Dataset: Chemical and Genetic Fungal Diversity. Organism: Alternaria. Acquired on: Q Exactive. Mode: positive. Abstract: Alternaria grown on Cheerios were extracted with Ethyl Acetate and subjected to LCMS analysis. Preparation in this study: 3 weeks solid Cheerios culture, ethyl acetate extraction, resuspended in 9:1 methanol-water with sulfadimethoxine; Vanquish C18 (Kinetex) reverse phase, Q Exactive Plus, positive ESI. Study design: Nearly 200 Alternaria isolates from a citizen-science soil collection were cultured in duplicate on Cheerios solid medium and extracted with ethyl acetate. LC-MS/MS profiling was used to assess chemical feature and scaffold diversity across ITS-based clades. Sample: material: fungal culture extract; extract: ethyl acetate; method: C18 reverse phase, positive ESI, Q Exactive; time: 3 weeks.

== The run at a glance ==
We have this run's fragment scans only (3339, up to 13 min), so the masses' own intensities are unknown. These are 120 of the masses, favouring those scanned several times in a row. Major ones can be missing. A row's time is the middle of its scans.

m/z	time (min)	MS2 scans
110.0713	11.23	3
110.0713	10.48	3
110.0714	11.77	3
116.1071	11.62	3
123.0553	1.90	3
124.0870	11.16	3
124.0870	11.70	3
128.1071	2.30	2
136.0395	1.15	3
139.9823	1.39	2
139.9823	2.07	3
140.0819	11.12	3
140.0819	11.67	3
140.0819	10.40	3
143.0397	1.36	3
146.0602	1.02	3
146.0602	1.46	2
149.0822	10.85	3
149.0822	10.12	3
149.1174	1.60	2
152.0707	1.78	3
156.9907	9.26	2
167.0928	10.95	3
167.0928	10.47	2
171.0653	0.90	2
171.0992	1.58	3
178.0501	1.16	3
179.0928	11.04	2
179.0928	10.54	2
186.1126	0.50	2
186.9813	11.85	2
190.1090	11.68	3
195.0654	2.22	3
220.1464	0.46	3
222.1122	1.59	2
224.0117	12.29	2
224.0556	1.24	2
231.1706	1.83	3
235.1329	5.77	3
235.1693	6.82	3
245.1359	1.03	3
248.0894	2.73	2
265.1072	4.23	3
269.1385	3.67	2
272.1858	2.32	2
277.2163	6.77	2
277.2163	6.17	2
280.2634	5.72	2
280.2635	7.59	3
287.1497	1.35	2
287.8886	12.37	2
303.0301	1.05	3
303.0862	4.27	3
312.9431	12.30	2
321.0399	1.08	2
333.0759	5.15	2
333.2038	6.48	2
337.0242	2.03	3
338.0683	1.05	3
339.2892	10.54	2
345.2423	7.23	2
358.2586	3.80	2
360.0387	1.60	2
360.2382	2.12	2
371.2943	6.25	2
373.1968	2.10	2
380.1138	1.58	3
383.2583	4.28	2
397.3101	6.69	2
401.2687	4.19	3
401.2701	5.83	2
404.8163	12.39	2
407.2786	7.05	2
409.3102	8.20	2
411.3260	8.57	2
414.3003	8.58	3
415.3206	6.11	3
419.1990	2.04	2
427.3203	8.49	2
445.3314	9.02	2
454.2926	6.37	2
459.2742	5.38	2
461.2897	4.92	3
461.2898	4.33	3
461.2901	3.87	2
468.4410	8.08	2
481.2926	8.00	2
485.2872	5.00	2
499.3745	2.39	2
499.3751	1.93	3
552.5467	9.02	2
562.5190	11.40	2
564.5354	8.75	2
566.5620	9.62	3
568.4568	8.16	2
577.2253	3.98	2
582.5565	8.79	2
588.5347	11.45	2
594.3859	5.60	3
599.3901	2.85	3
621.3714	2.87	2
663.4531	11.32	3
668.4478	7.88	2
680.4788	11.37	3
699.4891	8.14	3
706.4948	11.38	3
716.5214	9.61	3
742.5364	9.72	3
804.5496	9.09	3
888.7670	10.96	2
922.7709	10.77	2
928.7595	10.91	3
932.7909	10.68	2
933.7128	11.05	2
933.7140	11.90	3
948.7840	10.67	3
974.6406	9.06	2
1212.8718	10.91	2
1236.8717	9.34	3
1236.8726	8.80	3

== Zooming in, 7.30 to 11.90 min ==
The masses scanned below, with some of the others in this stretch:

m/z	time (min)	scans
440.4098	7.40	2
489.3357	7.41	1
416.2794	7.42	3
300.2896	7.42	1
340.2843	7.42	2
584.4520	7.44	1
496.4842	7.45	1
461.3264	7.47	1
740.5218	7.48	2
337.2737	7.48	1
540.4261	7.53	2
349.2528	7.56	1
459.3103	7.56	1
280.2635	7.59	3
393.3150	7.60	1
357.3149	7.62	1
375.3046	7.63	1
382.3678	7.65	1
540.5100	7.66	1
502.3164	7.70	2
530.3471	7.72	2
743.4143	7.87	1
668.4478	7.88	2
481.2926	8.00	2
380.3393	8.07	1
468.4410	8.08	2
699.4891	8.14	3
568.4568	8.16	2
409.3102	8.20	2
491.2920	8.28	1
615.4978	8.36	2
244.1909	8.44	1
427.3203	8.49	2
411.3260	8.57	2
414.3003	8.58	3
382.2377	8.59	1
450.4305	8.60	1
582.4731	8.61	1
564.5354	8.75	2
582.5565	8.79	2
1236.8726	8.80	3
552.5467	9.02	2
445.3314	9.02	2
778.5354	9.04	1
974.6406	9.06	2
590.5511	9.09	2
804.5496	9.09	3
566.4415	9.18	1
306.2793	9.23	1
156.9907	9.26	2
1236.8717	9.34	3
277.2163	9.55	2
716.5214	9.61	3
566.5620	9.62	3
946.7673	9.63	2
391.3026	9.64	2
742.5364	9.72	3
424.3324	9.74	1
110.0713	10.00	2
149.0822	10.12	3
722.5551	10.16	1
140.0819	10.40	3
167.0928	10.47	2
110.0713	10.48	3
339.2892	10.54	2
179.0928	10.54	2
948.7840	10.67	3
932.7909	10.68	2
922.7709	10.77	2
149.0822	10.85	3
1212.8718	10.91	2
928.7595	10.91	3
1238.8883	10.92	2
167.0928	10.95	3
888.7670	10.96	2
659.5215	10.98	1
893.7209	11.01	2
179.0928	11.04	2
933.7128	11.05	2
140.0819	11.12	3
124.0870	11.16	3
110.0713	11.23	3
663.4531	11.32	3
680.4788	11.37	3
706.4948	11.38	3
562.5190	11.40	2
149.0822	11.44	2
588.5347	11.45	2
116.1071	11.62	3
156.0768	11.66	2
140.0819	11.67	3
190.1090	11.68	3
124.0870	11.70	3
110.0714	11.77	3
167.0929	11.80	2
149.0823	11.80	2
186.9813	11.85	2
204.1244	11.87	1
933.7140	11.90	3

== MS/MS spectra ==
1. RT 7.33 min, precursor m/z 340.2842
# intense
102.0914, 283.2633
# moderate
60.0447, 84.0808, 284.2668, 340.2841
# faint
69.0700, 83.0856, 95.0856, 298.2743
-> Composition C20H38NO3+; not identified further. Estimated probability 0.94.
Peaks: 60.0447: C2H6NO+ | 69.0700: C5H9+ | 83.0856: C6H11+ | 84.0808: C5H10N+ | 95.0856: C7H11+ | 102.0914: C5H12NO+ | 283.2633: C18H35O2+ | 298.2743: C18H36NO2+ | 340.2841: C20H38NO3+ precursor

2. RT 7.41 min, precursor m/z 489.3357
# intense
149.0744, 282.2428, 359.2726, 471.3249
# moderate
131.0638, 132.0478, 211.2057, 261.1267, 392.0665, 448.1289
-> Ion C25H49N2O5S+, likely [M+H]+ of C25H48N2O5S; structure open. Estimated probability 0.99. Likely class: Fatty Acyls.
Ranked candidates for C25H48N2O5S [M+H]+: CCCCCCCCCCCCCC(=O)SCCNC(=O)CCNC(=O)C(O)C(C)(C)CO (in silico) 0.12 | none of these 0.88
Peaks: 131.0638: C5H11N2S+ | 132.0478: C5H10NOS+ | 149.0744: C5H13N2OS+ | 211.2057: C14H27O+ | 282.2428: C17H32NO2+ | 359.2726: C19H39N2O2S+ | 471.3249: C25H47N2O4S+

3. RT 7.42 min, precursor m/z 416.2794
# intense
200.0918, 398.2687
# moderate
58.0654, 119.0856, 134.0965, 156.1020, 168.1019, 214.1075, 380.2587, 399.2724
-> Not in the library, but it fragments like a known compound (CCC(C)c1c(O)c(C(=O)C2C3C(C)CC(C)CC3C=CC2C2(C)OC2C)c(O)n1C) offset by -14.0157 = -CH2. Formula C25H37NO4, [M+H]+. The link is tentative.
Peaks: 119.0856: C9H11+ | 156.1020: C8H14NO2+ | 168.1019: C9H14NO2+ | 200.0918: C9H14NO4+ | 214.1075: C10H16NO4+ | 380.2587: C25H34NO2+ | 398.2687: C25H36NO3+

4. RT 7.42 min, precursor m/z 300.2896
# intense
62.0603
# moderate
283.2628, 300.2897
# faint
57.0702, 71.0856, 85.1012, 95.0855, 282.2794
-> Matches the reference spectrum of Palmitoylethanolamide. Formula C18H37NO2, ion [M+H]+, structure CCCCCCCCCCCCCCCC(=O)NCCO. The spectrum does not place double bonds or branches. Compound class: Carboximidic acids and derivatives.
Peaks: 57.0702: C4H9+ | 62.0603: C2H8NO+ | 71.0856: C5H11+ | 85.1012: C6H13+ | 95.0855: C7H11+ | 282.2794: C18H36NO+ | 283.2628: C18H35O2+ | 300.2897: C18H38NO2+ precursor

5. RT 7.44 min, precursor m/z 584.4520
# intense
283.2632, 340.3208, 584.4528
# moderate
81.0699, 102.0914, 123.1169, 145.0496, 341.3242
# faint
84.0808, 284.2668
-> Ion C33H62NO7+, likely [M+H]+ of C33H61NO7; structure open. Estimated probability 0.93.
Ranked candidates for C33H61NO7 [M+H]+: CCCCCCCCCCCCCCCC(=O)OCCN1C(C)(C)CC(OC(=O)CCC(=O)OCCO)CC1(C)C (in silico) 0.19 | none of these 0.81
Peaks: 81.0699: C6H9+ | 84.0808: C5H10N+ | 102.0914: C5H12NO+ | 123.1169: C9H15+ | 145.0496: C6H9O4+ | 283.2632: C18H35O2+ | 340.3208: C21H42NO2+ | 584.4528: C33H62NO7+ precursor

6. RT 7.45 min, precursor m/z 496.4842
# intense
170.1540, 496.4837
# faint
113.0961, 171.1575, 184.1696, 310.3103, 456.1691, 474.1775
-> Ion C30H62N3O2+, likely [M+H]+ of C30H61N3O2; structure open. Estimated probability 0.92. Likely class: Fatty Acyls.
Ranked candidates for C30H61N3O2 [M+H]+: CCCCCCCCCCCCCCCC(=O)NCCCCNCCCNC(=O)CCCCCC (in silico) 0.11 | none of these 0.89
Peaks: 170.1540: C10H20NO+ | 310.3103: C20H40NO+ | 496.4837: C30H62N3O2+ precursor

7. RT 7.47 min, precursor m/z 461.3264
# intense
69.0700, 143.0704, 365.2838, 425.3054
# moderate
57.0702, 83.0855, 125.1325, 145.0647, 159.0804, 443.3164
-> Composition C28H45O5+; not identified further. Estimated probability 0.99.
Peaks: 57.0702: C4H9+ | 69.0700: C5H9+ | 83.0855: C6H11+ | 125.1325: C9H17+ | 143.0704: C7H11O3+ | 145.0647: C10H9O+ | 159.0804: C11H11O+ | 365.2838: C26H37O+ | 425.3054: C28H41O3+ | 443.3164: C28H43O4+

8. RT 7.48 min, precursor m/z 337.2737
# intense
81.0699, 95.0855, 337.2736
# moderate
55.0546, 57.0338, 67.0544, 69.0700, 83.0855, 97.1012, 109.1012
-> Composition C21H37O3+; not identified further. Estimated probability 1.00.
Peaks: 55.0546: C4H7+ | 57.0338: C3H5O+ | 67.0544: C5H7+ | 69.0700: C5H9+ | 81.0699: C6H9+ | 83.0855: C6H11+ | 95.0855: C7H11+ | 97.1012: C7H13+ | 109.1012: C8H13+ | 337.2736: C21H37O3+ precursor

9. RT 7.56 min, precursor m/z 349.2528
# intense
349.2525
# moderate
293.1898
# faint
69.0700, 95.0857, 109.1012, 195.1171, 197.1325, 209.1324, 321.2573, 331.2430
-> Best ion formula, uncertain: C25H33O+. Estimated probability 0.81.
Peaks: 69.0700: C5H9+ | 95.0857: C7H11+ | 109.1012: C8H13+ | 195.1171: C15H15+ | 197.1325: C15H17+ | 209.1324: C16H17+ | 293.1898: C21H25O+ | 321.2573: C24H33+ | 331.2430: C25H31+ | 349.2525: C25H33O+ precursor

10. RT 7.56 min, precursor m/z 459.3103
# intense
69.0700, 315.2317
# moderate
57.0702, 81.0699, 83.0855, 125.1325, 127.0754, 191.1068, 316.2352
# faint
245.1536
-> Composition C28H43O5+; not identified further. Estimated probability 0.98.
Peaks: 57.0702: C4H9+ | 69.0700: C5H9+ | 81.0699: C6H9+ | 83.0855: C6H11+ | 125.1325: C9H17+ | 127.0754: C7H11O2+ | 191.1068: C12H15O2+ | 245.1536: C16H21O2+ | 315.2317: C21H31O2+

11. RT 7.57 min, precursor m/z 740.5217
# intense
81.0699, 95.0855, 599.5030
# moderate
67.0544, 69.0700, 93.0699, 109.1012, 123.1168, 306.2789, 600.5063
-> Fragments are those of a phosphatidylethanolamine. Mass fits PE 36:4, C41H74NO8P, as [M+H]+.
Peaks: 67.0544: C5H7+ | 69.0700: C5H9+ | 81.0699: C6H9+ | 93.0699: C7H9+ | 95.0855: C7H11+ | 109.1012: C8H13+ | 123.1168: C9H15+ | 306.2789: C20H36NO+ | 599.5030: C39H67O4+

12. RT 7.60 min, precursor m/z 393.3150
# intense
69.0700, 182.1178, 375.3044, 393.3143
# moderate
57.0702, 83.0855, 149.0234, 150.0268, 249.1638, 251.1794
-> Composition C28H41O+; not identified further. Estimated probability 0.96. Likely class: Steroids and steroid derivatives.
Peaks: 57.0702: C4H9+ | 69.0700: C5H9+ | 83.0855: C6H11+ | 249.1638: C19H21+ | 251.1794: C19H23+ | 375.3044: C28H39+ | 393.3143: C28H41O+ precursor

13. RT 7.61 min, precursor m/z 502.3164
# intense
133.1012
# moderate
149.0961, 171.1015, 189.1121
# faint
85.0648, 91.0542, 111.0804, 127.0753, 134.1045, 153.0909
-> Level 3: C29H40O6 | [M+NH4]+ | CCCc1ccc(C2OC(C(O)CO)C3OC(c4ccc(CCC)cc4)OC(CCC)C3O2)cc1 or isomer.
Peaks: 85.0648: C5H9O+ | 91.0542: C7H7+ | 133.1012: C10H13+ | 149.0961: C10H13O+ | 153.0909: C9H13O2+ | 171.1015: C9H15O3+ | 189.1121: C9H17O4+

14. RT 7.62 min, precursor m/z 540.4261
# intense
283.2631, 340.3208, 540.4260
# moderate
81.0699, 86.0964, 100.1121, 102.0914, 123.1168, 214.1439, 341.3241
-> Best ion formula, uncertain: C31H58NO6+. Estimated probability 0.81.
Peaks: 81.0699: C6H9+ | 86.0964: C5H12N+ | 100.1121: C6H14N+ | 102.0914: C5H12NO+ | 123.1168: C9H15+ | 214.1439: C11H20NO3+ | 283.2631: C18H35O2+ | 340.3208: C21H42NO2+ | 540.4260: C31H58NO6+ precursor

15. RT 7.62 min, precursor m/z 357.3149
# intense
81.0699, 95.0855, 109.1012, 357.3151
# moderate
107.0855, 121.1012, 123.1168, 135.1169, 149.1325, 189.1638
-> Composition C25H41O+; not identified further. Estimated probability 0.99.
Peaks: 81.0699: C6H9+ | 95.0855: C7H11+ | 107.0855: C8H11+ | 109.1012: C8H13+ | 123.1168: C9H15+ | 135.1169: C10H15+ | 149.1325: C11H17+ | 189.1638: C14H21+ | 357.3151: C25H41O+ precursor

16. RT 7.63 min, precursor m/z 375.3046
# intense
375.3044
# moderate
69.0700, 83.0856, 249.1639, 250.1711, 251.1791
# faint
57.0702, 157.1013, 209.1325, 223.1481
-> Composition C28H39+; not identified further. Estimated probability 1.00.
Peaks: 57.0702: C4H9+ | 69.0700: C5H9+ | 83.0856: C6H11+ | 157.1013: C12H13+ | 209.1325: C16H17+ | 223.1481: C17H19+ | 249.1639: C19H21+ | 250.1711: C19H22+• | 251.1791: C19H23+ | 375.3044: C28H39+ precursor

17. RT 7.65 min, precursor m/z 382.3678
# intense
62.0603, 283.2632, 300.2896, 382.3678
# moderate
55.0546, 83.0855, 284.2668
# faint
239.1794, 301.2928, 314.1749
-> NAE 22:1, C24H47NO2, [M+H]+; N-acylethanolamine by its class-specific fragments.
Peaks: 55.0546: C4H7+ | 62.0603: C2H8NO+ | 83.0855: C6H11+ | 283.2632: C18H35O2+ | 300.2896: C18H38NO2+ | 382.3678: C24H48NO2+ precursor

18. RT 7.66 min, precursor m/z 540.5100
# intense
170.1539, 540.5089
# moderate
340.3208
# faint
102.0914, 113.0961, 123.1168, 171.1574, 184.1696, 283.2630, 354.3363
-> Best ion formula, uncertain: C32H66N3O3+. Estimated probability 0.61.
Peaks: 102.0914: C5H12NO+ | 113.0961: C7H13O+ | 123.1168: C9H15+ | 170.1539: C10H20NO+ | 184.1696: C11H22NO+ | 283.2630: C18H35O2+ | 340.3208: C21H42NO2+ | 354.3363: C22H44NO2+ | 540.5089: C32H66N3O3+ precursor

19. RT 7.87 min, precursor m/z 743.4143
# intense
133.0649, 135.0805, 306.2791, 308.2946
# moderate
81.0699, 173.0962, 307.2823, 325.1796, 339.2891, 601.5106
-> Low-mass fragments fit 135.0805 C9H11O+, 81.0699 C6H9+. No confident formula. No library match.

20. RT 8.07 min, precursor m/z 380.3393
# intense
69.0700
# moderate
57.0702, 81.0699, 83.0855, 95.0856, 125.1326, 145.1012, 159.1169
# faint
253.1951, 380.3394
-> [M+H-H2O]+ of C28H44O; best candidate, uncertain: Ergosterol, CC(C)C(C)C=CC(C)C1CCC2C3=CC=C4CC(O)CCC4(C)C3CCC21C. Estimated probability 0.68. Likely class: Steroids and steroid derivatives. What was isolated is the M+1 isotope of that ion.

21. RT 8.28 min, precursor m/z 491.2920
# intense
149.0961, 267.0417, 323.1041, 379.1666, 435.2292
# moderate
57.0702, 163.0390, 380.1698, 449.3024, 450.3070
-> Ion C28H44O5P+, likely [M+H]+ of C28H43O5P; structure open. Estimated probability 0.91.
Peaks: 57.0702: C4H9+ | 149.0961: C10H13O+ | 267.0417: C12H12O5P+ | 323.1041: C16H20O5P+ | 379.1666: C20H28O5P+ | 435.2292: C24H36O5P+

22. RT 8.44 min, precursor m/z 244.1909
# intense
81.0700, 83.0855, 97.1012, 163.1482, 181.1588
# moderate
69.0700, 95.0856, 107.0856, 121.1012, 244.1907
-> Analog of Brassylic acid (O=C(O)CCCCCCCCCCCC(=O)O); mass difference -0.9840, +HN -O. That gives C13H25NO3 ([M+H]+). Suggests O replaced by NH (such as acid to amide). Treat the relationship as a lead only.
Peaks: 69.0700: C5H9+ | 81.0700: C6H9+ | 83.0855: C6H11+ | 95.0856: C7H11+ | 97.1012: C7H13+ | 107.0856: C8H11+ | 163.1482: C12H19+ | 181.1588: C12H21O+ | 244.1907: C13H26NO3+ precursor

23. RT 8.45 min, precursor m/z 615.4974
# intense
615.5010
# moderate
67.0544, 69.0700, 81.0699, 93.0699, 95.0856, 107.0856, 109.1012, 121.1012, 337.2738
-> Composition C39H67O5+; not identified further. Estimated probability 0.99. Likely class: Glycerolipids.
Peaks: 67.0544: C5H7+ | 69.0700: C5H9+ | 81.0699: C6H9+ | 93.0699: C7H9+ | 95.0856: C7H11+ | 107.0856: C8H11+ | 109.1012: C8H13+ | 337.2738: C21H37O3+ | 615.5010: C39H67O5+ precursor

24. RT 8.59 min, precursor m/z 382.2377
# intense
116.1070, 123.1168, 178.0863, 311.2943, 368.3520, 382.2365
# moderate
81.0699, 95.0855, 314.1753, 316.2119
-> Composition C24H32NO3+; not identified further. Estimated probability 0.95.
Peaks: 81.0699: C6H9+ | 95.0855: C7H11+ | 116.1070: C6H14NO+ | 123.1168: C9H15+ | 178.0863: C10H12NO2+ | 314.1753: C19H24NO3+ | 382.2365: C24H32NO3+ precursor

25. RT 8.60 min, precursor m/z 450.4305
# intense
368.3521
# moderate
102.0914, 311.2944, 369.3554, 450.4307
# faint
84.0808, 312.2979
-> Composition C29H56NO2+; not identified further. Estimated probability 0.97.
Peaks: 84.0808: C5H10N+ | 102.0914: C5H12NO+ | 311.2944: C20H39O2+ | 368.3521: C23H46NO2+ | 450.4307: C29H56NO2+ precursor

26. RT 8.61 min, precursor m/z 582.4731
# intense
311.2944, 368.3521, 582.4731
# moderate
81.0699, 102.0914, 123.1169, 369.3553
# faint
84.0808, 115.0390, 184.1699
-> Composition C34H64NO6+; not identified further. Estimated probability 0.93.
Peaks: 81.0699: C6H9+ | 84.0808: C5H10N+ | 102.0914: C5H12NO+ | 115.0390: C5H7O3+ | 123.1169: C9H15+ | 184.1699: C11H22NO+ | 311.2944: C20H39O2+ | 368.3521: C23H46NO2+ | 582.4731: C34H64NO6+ precursor

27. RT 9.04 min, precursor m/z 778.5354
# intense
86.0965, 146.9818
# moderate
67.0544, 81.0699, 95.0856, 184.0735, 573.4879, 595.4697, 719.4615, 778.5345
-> Ion C42H78NNaO8P+, likely [M+Na]+ of C42H78NO8P; structure open. Estimated probability 0.91. Likely class: Glycerophospholipids.
Peaks: 67.0544: C5H7+ | 81.0699: C6H9+ | 86.0965: C5H12N+ | 95.0856: C7H11+ | 146.9818: C2H5NaO4P+ | 573.4879: C37H65O4+ | 719.4615: C39H69NaO8P+ | 778.5345: C42H78NNaO8P+ precursor

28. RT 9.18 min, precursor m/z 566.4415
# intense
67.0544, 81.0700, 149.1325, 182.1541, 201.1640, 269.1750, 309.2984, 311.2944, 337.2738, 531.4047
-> Composition C33H60NO6+; not identified further. Estimated probability 0.98.
Peaks: 67.0544: C5H7+ | 81.0700: C6H9+ | 149.1325: C11H17+ | 182.1541: C11H20NO+ | 201.1640: C15H21+ | 269.1750: C15H25O4+ | 311.2944: C20H39O2+ | 337.2738: C21H37O3+ | 531.4047: C33H55O5+

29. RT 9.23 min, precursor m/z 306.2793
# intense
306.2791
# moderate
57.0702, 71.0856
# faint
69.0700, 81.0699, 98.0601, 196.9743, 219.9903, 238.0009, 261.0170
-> Composition C20H36NO+; not identified further. Possibly formed in the source. Estimated probability 0.94.
Peaks: 57.0702: C4H9+ | 69.0700: C5H9+ | 71.0856: C5H11+ | 81.0699: C6H9+ | 98.0601: C5H8NO+ | 306.2791: C20H36NO+ precursor

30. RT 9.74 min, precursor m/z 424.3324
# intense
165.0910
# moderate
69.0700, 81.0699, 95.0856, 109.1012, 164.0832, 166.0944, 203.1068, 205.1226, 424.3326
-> The ion is best explained as C29H44O2+.
Peaks: 69.0700: C5H9+ | 81.0699: C6H9+ | 95.0856: C7H11+ | 109.1012: C8H13+ | 164.0832: C10H12O2+• | 165.0910: C10H13O2+ | 203.1068: C13H15O2+ | 205.1226: C13H17O2+ | 424.3326: C29H44O2+ precursor

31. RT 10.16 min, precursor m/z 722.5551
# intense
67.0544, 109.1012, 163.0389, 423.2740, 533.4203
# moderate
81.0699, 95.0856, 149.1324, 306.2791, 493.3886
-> Composition C42H76NO8+; not identified further. Estimated probability 0.93. Likely class: Glycerolipids.
Peaks: 67.0544: C5H7+ | 81.0699: C6H9+ | 95.0856: C7H11+ | 109.1012: C8H13+ | 149.1324: C11H17+ | 163.0389: C9H7O3+ | 306.2791: C20H36NO+ | 423.2740: C24H39O6+ | 493.3886: C30H53O5+ | 533.4203: C33H57O5+

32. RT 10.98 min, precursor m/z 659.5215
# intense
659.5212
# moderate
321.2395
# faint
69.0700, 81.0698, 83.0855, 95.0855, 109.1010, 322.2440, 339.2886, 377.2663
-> Ion C39H72NaO6+, likely [M+Na]+ of C39H72O6; structure open. Estimated probability 0.86.
Ranked candidates for C39H72O6 [M+Na]+: CCCCCCC(O)CC=CCCCCCCCC(=O)OCCCOC(=O)CCCCCCCC=CCC(O)CCCCCC 0.11 | CCCCCCCCC1OC1CCCCCCCC(=O)OCC(C)OC(=O)CCCCCCCC1OC1CCCCCCCC 0.05 | none of these 0.84
Peaks: 69.0700: C5H9+ | 81.0698: C6H9+ | 83.0855: C6H11+ | 95.0855: C7H11+ | 109.1010: C8H13+ | 321.2395: C18H34NaO3+ | 339.2886: C21H39O3+ | 377.2663: C21H38NaO4+ | 659.5212: C39H72NaO6+ precursor

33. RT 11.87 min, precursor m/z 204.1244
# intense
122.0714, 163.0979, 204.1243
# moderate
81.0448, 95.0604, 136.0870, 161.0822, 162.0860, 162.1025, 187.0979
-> Composition C10H14N5+; not identified further. Estimated probability 1.00.
Peaks: 81.0448: C4H5N2+ | 95.0604: C5H7N2+ | 122.0714: C6H8N3+ | 136.0870: C7H10N3+ | 161.0822: C8H9N4+ | 162.1025: C9H12N3+ | 163.0979: C8H11N4+ | 187.0979: C10H11N4+ | 204.1243: C10H14N5+ precursor

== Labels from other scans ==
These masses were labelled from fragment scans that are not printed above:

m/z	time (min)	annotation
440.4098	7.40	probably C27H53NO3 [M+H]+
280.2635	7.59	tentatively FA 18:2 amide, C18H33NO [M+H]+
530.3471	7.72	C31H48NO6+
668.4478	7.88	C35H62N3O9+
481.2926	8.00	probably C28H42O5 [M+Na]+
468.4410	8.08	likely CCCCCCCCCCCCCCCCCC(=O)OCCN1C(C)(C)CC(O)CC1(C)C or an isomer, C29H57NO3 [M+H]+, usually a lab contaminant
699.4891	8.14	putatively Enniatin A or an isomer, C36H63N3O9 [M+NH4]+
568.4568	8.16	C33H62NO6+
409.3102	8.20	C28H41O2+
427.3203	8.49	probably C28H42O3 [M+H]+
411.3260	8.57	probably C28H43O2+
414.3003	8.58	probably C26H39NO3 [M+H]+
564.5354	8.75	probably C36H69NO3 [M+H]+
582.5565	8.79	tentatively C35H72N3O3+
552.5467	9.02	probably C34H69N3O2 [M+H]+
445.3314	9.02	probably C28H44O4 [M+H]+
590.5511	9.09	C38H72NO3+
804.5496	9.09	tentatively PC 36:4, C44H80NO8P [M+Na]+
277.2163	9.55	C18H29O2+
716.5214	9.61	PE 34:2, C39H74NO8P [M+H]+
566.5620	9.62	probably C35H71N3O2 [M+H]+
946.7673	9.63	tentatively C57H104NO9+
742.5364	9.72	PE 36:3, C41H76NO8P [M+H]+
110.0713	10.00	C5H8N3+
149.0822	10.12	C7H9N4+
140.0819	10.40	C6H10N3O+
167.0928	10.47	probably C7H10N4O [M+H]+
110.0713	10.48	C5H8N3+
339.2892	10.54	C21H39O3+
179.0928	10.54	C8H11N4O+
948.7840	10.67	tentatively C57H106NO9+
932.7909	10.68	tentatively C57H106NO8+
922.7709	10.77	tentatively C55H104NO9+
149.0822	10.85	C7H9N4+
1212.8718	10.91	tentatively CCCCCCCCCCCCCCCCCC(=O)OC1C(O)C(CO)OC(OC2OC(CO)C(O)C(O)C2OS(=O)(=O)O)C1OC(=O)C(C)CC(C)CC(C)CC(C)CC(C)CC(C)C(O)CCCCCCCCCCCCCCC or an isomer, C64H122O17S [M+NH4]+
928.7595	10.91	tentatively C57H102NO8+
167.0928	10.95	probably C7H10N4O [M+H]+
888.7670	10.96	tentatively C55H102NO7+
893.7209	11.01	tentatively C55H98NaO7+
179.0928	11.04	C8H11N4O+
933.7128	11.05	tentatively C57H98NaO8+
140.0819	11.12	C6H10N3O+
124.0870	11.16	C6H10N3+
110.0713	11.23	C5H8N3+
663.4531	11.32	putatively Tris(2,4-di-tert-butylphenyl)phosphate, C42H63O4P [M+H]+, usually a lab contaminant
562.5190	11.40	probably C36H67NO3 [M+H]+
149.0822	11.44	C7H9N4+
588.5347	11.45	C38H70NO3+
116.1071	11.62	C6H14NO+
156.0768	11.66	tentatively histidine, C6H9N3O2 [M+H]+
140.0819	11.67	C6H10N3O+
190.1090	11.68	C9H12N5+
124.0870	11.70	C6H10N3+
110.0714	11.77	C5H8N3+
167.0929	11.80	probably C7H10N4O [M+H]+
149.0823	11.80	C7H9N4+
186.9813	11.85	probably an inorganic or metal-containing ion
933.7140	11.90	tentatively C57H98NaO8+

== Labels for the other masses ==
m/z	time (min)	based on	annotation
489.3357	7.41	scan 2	probably C25H48N2O5S [M+H]+
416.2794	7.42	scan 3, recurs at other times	probably C25H37NO4 [M+H]+ (perhaps background, or a peak's tail)
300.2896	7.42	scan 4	putatively Palmitoylethanolamide or an isomer, C18H37NO2 [M+H]+
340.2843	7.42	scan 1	C20H38NO3+
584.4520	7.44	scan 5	probably C33H61NO7 [M+H]+
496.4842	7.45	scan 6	probably C30H61N3O2 [M+H]+
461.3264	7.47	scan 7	C28H45O5+
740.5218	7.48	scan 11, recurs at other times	PE 36:4, C41H74NO8P [M+H]+ (perhaps background, or a peak's tail)
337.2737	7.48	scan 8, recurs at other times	C21H37O3+ (perhaps background, or a peak's tail)
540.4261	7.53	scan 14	tentatively C31H58NO6+
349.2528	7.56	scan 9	tentatively C25H33O+
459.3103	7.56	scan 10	C28H43O5+
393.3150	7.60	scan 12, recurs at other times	C28H41O+ (perhaps background, or a peak's tail)
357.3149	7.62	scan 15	C25H41O+
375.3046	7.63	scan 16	C28H39+
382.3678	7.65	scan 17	NAE 22:1, C24H47NO2 [M+H]+
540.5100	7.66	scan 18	tentatively C32H66N3O3+
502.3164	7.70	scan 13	tentatively CCCc1ccc(C2OC(C(O)CO)C3OC(c4ccc(CCC)cc4)OC(CCC)C3O2)cc1 or an isomer, C29H40O6 [M+NH4]+
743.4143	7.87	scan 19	no label
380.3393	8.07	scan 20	perhaps an isotope peak of C28H43+
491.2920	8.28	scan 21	probably C28H43O5P [M+H]+
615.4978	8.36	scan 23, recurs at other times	C39H67O5+ (perhaps background, or a peak's tail)
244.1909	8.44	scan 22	probably C13H25NO3 [M+H]+
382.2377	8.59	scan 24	C24H32NO3+
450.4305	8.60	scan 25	C29H56NO2+
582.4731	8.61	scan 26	C34H64NO6+
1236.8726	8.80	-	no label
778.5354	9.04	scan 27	probably C42H78NO8P [M+Na]+
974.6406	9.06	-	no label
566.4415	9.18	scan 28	C33H60NO6+
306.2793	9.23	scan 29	probably C20H36NO+
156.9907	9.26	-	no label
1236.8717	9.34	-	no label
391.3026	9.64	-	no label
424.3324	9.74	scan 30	C29H44O2+
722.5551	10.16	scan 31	C42H76NO8+
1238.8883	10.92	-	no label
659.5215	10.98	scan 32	probably C39H72O6 [M+Na]+
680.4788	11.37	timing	probably [M+NH4]+ of the molecule that gives 663.4531 (putatively Tris(2,4-di-tert-butylphenyl)phosphate), usually a lab contaminant
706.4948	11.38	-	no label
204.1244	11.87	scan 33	C10H14N5+

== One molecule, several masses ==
- At 11.32 min, 2 masses probably come from one molecule, putatively Tris(2,4-di-tert-butylphenyl)phosphate (C42H63O4P), usually a lab contaminant: 663.4531 [M+H]+ and 680.4788 [M+NH4]+.